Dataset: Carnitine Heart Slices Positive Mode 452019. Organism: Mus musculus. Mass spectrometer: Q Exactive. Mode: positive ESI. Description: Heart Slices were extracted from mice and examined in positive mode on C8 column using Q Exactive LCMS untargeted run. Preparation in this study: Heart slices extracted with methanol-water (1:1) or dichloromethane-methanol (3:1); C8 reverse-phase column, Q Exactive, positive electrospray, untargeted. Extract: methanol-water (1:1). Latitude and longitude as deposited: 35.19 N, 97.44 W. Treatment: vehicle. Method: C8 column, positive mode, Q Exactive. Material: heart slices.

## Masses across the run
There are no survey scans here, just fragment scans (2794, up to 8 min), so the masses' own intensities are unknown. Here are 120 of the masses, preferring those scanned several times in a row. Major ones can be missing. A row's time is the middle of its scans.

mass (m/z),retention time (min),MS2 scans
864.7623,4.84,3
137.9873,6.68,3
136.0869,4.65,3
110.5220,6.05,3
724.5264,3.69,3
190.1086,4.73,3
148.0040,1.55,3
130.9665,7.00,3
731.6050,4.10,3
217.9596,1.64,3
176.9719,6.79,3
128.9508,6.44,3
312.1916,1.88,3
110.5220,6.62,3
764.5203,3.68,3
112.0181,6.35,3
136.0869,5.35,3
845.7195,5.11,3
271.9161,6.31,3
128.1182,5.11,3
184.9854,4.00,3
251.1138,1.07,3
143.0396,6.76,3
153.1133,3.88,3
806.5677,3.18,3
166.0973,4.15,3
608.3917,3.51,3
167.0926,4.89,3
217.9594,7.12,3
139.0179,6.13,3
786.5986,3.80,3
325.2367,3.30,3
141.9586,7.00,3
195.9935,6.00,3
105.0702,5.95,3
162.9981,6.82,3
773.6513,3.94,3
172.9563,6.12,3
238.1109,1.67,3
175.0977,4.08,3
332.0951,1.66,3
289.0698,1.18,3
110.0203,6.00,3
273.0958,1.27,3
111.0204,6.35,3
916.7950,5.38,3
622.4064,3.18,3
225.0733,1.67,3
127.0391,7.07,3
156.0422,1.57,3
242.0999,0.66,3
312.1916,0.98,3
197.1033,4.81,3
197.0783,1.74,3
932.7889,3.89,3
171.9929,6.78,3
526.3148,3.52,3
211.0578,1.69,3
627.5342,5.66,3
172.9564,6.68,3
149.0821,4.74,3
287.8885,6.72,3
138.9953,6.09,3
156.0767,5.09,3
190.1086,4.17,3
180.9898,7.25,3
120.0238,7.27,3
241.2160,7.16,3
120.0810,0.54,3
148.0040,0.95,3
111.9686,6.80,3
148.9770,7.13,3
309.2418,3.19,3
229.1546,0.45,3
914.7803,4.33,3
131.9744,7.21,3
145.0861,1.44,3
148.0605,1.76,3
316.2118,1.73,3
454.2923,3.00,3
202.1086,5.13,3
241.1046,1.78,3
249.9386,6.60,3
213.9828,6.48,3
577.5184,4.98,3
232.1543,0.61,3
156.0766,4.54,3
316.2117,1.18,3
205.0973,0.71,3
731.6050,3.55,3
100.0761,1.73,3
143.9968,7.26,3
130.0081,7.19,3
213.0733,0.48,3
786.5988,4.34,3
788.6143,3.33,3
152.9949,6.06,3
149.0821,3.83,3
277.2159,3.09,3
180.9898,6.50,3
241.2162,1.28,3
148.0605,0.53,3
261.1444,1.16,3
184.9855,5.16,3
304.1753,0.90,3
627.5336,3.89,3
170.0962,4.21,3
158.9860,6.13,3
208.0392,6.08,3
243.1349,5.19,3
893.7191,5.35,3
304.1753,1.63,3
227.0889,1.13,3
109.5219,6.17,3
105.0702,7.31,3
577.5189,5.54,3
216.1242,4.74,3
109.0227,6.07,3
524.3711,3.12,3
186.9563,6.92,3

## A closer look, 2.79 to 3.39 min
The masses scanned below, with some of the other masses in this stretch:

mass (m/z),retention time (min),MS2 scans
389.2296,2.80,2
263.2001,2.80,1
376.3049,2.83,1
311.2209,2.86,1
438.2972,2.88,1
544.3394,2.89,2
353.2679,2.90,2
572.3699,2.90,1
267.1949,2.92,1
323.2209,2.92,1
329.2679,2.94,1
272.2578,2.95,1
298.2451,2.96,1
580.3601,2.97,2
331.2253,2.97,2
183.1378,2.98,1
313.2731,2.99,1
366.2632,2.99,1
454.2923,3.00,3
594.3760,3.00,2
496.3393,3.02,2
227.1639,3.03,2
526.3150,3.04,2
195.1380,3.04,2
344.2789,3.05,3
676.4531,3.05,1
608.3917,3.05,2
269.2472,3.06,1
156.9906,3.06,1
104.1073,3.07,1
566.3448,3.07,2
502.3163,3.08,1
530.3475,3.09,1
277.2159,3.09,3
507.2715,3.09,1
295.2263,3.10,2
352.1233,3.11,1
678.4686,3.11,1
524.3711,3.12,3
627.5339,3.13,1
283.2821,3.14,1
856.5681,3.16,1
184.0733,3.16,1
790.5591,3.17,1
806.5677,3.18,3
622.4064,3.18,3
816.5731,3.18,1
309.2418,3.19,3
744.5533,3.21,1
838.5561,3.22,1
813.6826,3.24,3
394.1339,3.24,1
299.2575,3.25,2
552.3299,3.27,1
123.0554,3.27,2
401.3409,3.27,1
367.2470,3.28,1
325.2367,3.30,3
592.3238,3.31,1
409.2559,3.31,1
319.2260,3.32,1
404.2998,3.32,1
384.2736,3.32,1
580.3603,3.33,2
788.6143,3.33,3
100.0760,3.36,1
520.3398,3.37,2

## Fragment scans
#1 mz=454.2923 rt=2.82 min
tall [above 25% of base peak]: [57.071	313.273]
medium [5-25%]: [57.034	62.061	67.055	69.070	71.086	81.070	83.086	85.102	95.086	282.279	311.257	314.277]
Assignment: Lipid: LPE 16:0 (C21H44NO7P, [M+H]+).
Peak formulas, by exact mass: 282.279 = C18H36NO+; 95.086 = C7H11+; 85.102 = C6H13+; 83.086 = C6H11+; 81.070 = C6H9+; 71.086 = C5H11+; 69.070 = C5H9+; 67.055 = C5H7+; 62.061 = C2H8NO+; 57.071 = C4H9+; 57.034 = C3H5O+

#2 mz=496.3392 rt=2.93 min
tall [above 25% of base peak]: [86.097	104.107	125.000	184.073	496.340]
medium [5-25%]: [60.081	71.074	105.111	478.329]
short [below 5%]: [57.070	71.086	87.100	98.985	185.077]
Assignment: Lipid: LPC 16:0 (C24H50NO7P, [M+H]+).
Peak formulas, by exact mass: 496.340 = precursor; 478.329 = C24H49NO6P+ (H2O lost); 184.073 = C5H15NO4P+; 125.000 = C2H6O4P+; 104.107 = C5H14NO+; 86.097 = C5H12N+; 60.081 = C3H10N+

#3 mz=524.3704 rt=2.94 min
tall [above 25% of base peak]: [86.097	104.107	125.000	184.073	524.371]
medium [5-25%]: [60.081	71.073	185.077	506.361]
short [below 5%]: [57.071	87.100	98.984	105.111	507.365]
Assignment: lysophosphatidylcholine; LPC 18:0; C26H54NO7P; [M+H]+.
Peak formulas, by exact mass: 524.371 = precursor; 506.361 = C26H53NO6P+ (H2O lost); 184.073 = C5H15NO4P+; 125.000 = C2H6O4P+; 104.107 = C5H14NO+; 86.097 = C5H12N+; 60.081 = C3H10N+

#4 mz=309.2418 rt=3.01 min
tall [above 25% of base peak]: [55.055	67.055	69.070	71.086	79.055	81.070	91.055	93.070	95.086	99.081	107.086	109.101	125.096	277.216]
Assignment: Composition C19H33O3+; not identified further. Estimated probability 1.00. Likely class: Fatty Acyls.
Peak formulas, by exact mass: 277.216 = C18H29O2+ (CH4O lost); 125.096 = C8H13O+; 109.101 = C8H13+; 107.086 = C8H11+; 99.081 = C6H11O+; 95.086 = C7H11+; 93.070 = C7H9+; 91.055 = C7H7+; 81.070 = C6H9+; 79.055 = C6H7+; 71.086 = C5H11+; 69.070 = C5H9+; 67.055 = C5H7+; 55.055 = C4H7+

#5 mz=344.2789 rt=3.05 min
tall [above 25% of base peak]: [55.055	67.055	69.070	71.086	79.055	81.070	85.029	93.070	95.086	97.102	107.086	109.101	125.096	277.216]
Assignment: Composition C19H38NO4+; not identified further. Estimated probability 1.00. Likely class: Fatty Acyls.
Peak formulas, by exact mass: 125.096 = C8H13O+; 109.101 = C8H13+; 107.086 = C8H11+; 97.102 = C7H13+; 95.086 = C7H11+; 93.070 = C7H9+; 85.029 = C4H5O2+; 81.070 = C6H9+; 79.055 = C6H7+; 71.086 = C5H11+; 69.070 = C5H9+; 67.055 = C5H7+; 55.055 = C4H7+

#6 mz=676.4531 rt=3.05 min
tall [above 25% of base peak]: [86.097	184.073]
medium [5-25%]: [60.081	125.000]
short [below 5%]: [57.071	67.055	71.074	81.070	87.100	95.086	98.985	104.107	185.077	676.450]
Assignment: Best ion formula, uncertain: C35H67NO9P+.
Peak formulas, by exact mass: 676.450 = precursor; 184.073 = C5H15NO4P+; 125.000 = C2H6O4P+; 86.097 = C5H12N+; 60.081 = C3H10N+

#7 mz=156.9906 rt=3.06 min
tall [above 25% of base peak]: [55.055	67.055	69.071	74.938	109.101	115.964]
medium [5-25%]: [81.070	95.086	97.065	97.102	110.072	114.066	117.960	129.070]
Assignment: Reads as inorganic or metal-containing ion. A better scan would help confirm this. Estimated probability 0.78.

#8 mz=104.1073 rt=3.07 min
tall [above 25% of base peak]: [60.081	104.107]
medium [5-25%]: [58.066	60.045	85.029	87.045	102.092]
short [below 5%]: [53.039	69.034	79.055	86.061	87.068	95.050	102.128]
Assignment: Best ion formula, uncertain: C5H14NO+. Possibly formed in the source. Estimated probability 0.83.
Peak formulas, by exact mass: 104.107 = precursor; 60.081 = C3H10N+ (C2H4O lost); 60.045 = C2H6NO+ (C3H8 lost); 58.066 = C3H8N+ (C2H6O lost); 53.039 = C4H5+

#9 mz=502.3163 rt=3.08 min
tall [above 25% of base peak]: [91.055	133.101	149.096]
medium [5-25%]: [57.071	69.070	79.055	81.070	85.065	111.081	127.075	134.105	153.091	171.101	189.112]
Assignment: [M+NH4]+ of C29H40O6, probably CCCc1ccc(C2OC(C(O)CO)C3OC(c4ccc(CCC)cc4)OC(CCC)C3O2)cc1. Estimated probability 0.80. Likely class: Benzene and substituted derivatives.
Peak formulas, by exact mass: 189.112 = C9H17O4+; 171.101 = C9H15O3+; 153.091 = C9H13O2+; 149.096 = C10H13O+; 133.101 = C10H13+; 127.075 = C7H11O2+; 111.081 = C7H11O+; 91.055 = C7H7+ benzyl/tropylium; 85.065 = C5H9O+; 81.070 = C6H9+; 79.055 = C6H7+; 69.070 = C5H9+; 57.071 = C4H9+
Chance of each structure for C29H40O6 [M+NH4]+: 80% CCCc1ccc(C2OC(C(O)CO)C3OC(c4ccc(CCC)cc4)OC(CCC)C3O2)cc1; 20% other

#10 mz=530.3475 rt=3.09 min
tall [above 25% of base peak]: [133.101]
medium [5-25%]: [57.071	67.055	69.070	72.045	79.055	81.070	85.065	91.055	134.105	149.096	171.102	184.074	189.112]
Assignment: Likely formula C31H44O6 ([M+NH4]+, ion C31H48NO6+). Estimated probability 0.87. Likely class: Benzene and substituted derivatives.
Peak formulas, by exact mass: 189.112 = C9H17O4+; 171.102 = C9H15O3+; 149.096 = C10H13O+; 133.101 = C10H13+; 91.055 = C7H7+; 85.065 = C5H9O+; 81.070 = C6H9+; 79.055 = C6H7+; 69.070 = C5H9+; 67.055 = C5H7+; 57.071 = C4H9+

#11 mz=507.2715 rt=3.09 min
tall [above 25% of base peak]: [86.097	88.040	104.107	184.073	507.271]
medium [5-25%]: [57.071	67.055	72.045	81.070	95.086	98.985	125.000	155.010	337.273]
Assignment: Elutes with scan 9, and together they fit one molecule, C29H40O6, as [M+NH4]+ there and [M+Na]+ here. Without that clue: Small ions: 104.107 C5H14NO+, 95.086 C7H11+, 88.040 C3H6NO2+, 86.097 C5H12N+, 81.070 C6H9+, 72.045 C3H6NO+, 67.055 C5H7+, 57.071 C4H9+. Often a marker: 104.107 (choline); isomers are possible.

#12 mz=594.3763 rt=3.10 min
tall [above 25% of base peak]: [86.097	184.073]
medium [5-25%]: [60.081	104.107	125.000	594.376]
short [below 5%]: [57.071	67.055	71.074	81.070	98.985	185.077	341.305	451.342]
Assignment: Probably PC 21:1;O, C29H57NO9P, as [M]+. Estimated probability 0.82.
Peak formulas, by exact mass: 594.376 = precursor; 451.342 = C27H47O5+; 341.305 = C21H41O3+; 184.073 = C5H15NO4P+; 125.000 = C2H6O4P+; 104.107 = C5H14NO+; 98.985 = H4O4P+; 86.097 = C5H12N+; 81.070 = C6H9+; 67.055 = C5H7+; 60.081 = C3H10N+; 57.071 = C4H9+

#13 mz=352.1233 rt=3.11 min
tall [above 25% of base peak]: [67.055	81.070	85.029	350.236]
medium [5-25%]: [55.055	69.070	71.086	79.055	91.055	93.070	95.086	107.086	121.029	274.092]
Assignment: Composition C13H22NO10+; not identified further. A better scan would help confirm this. Estimated probability 0.97.
Peak formulas, by exact mass: 121.029 = C7H5O2+; 107.086 = C8H11+; 95.086 = C7H11+; 93.070 = C7H9+; 91.055 = C7H7+; 85.029 = C4H5O2+; 81.070 = C6H9+; 79.055 = C6H7+; 71.086 = C5H11+; 69.070 = C5H9+; 67.055 = C5H7+; 55.055 = C4H7+

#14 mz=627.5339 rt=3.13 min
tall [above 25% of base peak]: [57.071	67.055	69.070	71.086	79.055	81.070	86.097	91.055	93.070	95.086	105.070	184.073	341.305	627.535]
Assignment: Small ions: 105.070 C8H9+, 95.086 C7H11+, 93.070 C7H9+, 91.055 C7H7+, 86.097 C5H12N+, 81.070 C6H9+, 79.055 C6H7+, 71.086 C5H11+, 69.070 C5H9+, 67.055 C5H7+, 57.071 C4H9+. Often a marker: 91.055 (benzyl or tropylium); isomers are possible.

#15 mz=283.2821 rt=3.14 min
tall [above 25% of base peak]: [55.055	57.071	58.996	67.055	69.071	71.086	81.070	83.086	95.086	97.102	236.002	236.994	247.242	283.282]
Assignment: Tentatively the lipid FA 18:1 amide (C18H35NO, [M+H]+). The selected precursor is its M+1 isotope peak. Estimated probability 0.52.

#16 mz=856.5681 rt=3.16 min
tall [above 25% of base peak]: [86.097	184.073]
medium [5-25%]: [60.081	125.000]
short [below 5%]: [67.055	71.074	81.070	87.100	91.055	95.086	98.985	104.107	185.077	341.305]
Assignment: Small ions: 86.097 C5H12N+, 60.081 C3H10N+.

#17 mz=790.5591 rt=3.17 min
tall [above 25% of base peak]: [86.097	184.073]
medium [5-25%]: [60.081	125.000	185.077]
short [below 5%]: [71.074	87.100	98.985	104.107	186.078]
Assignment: Tentatively the lipid PC 34:2;O2 (C42H80NO10P, [M+H]+). Estimated probability 0.64.
Peak formulas, by exact mass: 184.073 = C5H15NO4P+; 125.000 = C2H6O4P+; 86.097 = C5H12N+; 60.081 = C3H10N+

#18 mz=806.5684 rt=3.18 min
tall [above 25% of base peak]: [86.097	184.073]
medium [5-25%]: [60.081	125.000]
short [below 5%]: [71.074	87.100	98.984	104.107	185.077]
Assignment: Fragments are those of a phosphatidylcholine. Mass fits PC 38:6, C46H80NO8P, as [M+H]+.
Peak formulas, by exact mass: 184.073 = C5H15NO4P+; 125.000 = C2H6O4P+; 86.097 = C5H12N+; 60.081 = C3H10N+

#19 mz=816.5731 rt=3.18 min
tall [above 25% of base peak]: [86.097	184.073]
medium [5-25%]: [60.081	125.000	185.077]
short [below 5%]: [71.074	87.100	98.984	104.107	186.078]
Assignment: Best ion formula, uncertain: C44H83NO10P+. Estimated probability 0.81. Likely class: Glycerophospholipids.
Peak formulas, by exact mass: 184.073 = C5H15NO4P+; 125.000 = C2H6O4P+; 86.097 = C5H12N+; 60.081 = C3H10N+

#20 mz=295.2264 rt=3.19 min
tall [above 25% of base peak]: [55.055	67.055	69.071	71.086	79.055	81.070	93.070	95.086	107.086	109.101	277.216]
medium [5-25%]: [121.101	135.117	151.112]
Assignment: Composition C18H31O3+; not identified further. Estimated probability 1.00.
Peak formulas, by exact mass: 277.216 = C18H29O2+ (H2O lost); 151.112 = C10H15O+; 135.117 = C10H15+; 121.101 = C9H13+; 109.101 = C8H13+; 107.086 = C8H11+; 95.086 = C7H11+; 93.070 = C7H9+; 81.070 = C6H9+; 79.055 = C6H7+; 71.086 = C5H11+; 69.071 = C5H9+; 67.055 = C5H7+; 55.055 = C4H7+

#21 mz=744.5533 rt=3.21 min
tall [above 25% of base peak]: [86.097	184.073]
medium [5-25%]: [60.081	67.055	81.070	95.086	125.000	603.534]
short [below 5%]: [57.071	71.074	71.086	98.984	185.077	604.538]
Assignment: Composition C41H79NO8P+; not identified further. Estimated probability 0.99. Likely class: Glycerophospholipids.
Peak formulas, by exact mass: 603.534 = C39H71O4+; 184.073 = C5H15NO4P+; 125.000 = C2H6O4P+; 95.086 = C7H11+; 86.097 = C5H12N+; 81.070 = C6H9+; 67.055 = C5H7+; 60.081 = C3H10N+

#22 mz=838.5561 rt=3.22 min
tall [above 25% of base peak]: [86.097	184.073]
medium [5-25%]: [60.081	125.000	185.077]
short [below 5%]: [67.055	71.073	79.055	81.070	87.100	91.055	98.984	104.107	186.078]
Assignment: Best ion formula, uncertain: C44H82NNaO10P+. This ion alone may not settle the call. Estimated probability 0.78.
Peak formulas, by exact mass: 86.097 = C5H12N+; 60.081 = C3H10N+

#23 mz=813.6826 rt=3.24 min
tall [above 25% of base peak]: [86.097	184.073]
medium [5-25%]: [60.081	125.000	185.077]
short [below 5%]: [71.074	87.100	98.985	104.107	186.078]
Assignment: sphingomyelin; SM 42:2;O2; C47H93N2O6P; [M+H]+.
Peak formulas, by exact mass: 184.073 = C5H15NO4P+; 125.000 = C2H6O4P+; 86.097 = C5H12N+; 60.081 = C3H10N+

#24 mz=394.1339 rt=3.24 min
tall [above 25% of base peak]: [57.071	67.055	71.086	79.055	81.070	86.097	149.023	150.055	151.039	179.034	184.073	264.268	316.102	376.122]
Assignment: Small ions: 86.097 C5H12N+, 81.070 C6H9+, 79.055 C6H7+, 71.086 C5H11+, 67.055 C5H7+, 57.071 C4H9+.

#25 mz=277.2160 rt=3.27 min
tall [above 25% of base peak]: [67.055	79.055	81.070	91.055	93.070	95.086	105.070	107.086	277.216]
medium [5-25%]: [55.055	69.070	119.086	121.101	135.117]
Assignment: Composition C18H29O2+; not identified further. Estimated probability 1.00.
Peak formulas, by exact mass: 277.216 = precursor; 135.117 = C10H15+; 121.101 = C9H13+; 119.086 = C9H11+; 107.086 = C8H11+; 105.070 = C8H9+; 95.086 = C7H11+; 93.070 = C7H9+; 91.055 = C7H7+; 81.070 = C6H9+; 79.055 = C6H7+; 69.070 = C5H9+; 67.055 = C5H7+; 55.055 = C4H7+

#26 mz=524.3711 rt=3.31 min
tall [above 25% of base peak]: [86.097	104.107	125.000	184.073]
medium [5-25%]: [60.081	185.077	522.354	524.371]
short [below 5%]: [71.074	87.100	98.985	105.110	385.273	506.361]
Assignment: Level 3: LPC 18:0 | C26H54NO7P | [M+H]+.
Peak formulas, by exact mass: 524.371 = precursor; 184.073 = C5H15NO4P+; 125.000 = C2H6O4P+; 104.107 = C5H14NO+; 98.985 = H4O4P+; 86.097 = C5H12N+; 60.081 = C3H10N+

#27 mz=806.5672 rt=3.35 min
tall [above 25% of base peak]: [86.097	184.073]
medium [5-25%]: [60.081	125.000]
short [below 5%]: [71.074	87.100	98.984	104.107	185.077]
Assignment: Fragments are those of a phosphatidylcholine. Mass fits PC 38:6, C46H80NO8P, as [M+H]+.
Peak formulas, by exact mass: 184.073 = C5H15NO4P+; 125.000 = C2H6O4P+; 86.097 = C5H12N+; 60.081 = C3H10N+

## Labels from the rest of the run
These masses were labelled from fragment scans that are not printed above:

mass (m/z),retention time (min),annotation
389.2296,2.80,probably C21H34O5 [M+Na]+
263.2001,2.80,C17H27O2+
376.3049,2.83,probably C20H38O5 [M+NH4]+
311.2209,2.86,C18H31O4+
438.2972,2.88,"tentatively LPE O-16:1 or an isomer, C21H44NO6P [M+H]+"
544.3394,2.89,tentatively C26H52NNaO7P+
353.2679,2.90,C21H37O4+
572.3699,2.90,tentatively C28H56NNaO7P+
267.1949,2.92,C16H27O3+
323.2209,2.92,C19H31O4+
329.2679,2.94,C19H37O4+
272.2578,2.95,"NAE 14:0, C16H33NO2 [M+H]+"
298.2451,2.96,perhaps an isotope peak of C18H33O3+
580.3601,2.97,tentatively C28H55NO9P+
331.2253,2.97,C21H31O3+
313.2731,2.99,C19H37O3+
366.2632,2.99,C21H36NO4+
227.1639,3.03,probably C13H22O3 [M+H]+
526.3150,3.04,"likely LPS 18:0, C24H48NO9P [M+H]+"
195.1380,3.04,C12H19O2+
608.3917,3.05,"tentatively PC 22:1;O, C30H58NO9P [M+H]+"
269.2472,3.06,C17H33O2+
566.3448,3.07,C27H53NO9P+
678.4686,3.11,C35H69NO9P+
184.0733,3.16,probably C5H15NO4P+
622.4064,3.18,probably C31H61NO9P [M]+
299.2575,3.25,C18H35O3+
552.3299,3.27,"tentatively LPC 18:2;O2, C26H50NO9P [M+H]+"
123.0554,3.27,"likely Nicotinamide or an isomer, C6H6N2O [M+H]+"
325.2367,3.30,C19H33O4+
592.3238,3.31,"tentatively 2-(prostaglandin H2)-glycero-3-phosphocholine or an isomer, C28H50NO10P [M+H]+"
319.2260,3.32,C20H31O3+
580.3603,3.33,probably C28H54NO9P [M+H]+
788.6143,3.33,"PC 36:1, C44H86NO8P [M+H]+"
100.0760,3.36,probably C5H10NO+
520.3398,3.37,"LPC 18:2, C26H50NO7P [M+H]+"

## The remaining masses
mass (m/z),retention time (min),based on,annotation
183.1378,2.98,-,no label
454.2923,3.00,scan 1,"LPE 16:0, C21H44NO7P [M+H]+"
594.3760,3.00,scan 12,"likely PC 21:1;O, C29H57NO9P [M]+"
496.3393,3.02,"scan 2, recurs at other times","LPC 16:0, C24H50NO7P [M+H]+ (perhaps background, or a peak's tail)"
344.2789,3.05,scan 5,C19H38NO4+
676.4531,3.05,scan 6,tentatively C35H67NO9P+
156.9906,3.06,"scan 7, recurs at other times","probably an inorganic or metal-containing ion (perhaps background, or a peak's tail)"
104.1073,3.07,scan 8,tentatively C5H14NO+
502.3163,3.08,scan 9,"likely CCCc1ccc(C2OC(C(O)CO)C3OC(c4ccc(CCC)cc4)OC(CCC)C3O2)cc1, C29H40O6 [M+NH4]+"
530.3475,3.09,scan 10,probably C31H44O6 [M+NH4]+
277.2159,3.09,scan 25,C18H29O2+
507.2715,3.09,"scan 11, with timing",probably [M+Na]+ of the molecule that gives 502.3163 (C29H40O6)
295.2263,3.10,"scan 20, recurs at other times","C18H31O3+ (perhaps background, or a peak's tail)"
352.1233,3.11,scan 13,probably C13H22NO10+
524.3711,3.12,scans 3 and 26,"LPC 18:0, C26H54NO7P [M+H]+"
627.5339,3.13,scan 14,no label
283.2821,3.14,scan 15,perhaps an isotope peak of C18H36NO+
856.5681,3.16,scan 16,no label
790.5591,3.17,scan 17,"tentatively PC 34:2;O2, C42H80NO10P [M+H]+"
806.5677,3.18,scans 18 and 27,"PC 38:6, C46H80NO8P [M+H]+"
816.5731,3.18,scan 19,tentatively C44H83NO10P+
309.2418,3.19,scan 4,C19H33O3+
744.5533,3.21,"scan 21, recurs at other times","C41H79NO8P+ (perhaps background, or a peak's tail)"
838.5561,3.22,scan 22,tentatively C44H82NNaO10P+
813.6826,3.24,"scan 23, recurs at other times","SM 42:2;O2, C47H93N2O6P [M+H]+ (perhaps background, or a peak's tail)"
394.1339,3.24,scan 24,no label
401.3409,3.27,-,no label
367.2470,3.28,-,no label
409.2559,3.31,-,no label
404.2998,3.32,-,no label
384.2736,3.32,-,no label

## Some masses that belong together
- At 3.08 min, 2 masses probably come from one molecule, likely CCCc1ccc(C2OC(C(O)CO)C3OC(c4ccc(CCC)cc4)OC(CCC)C3O2)cc1 (C29H40O6): 502.3163 [M+NH4]+ and 507.2715 [M+Na]+.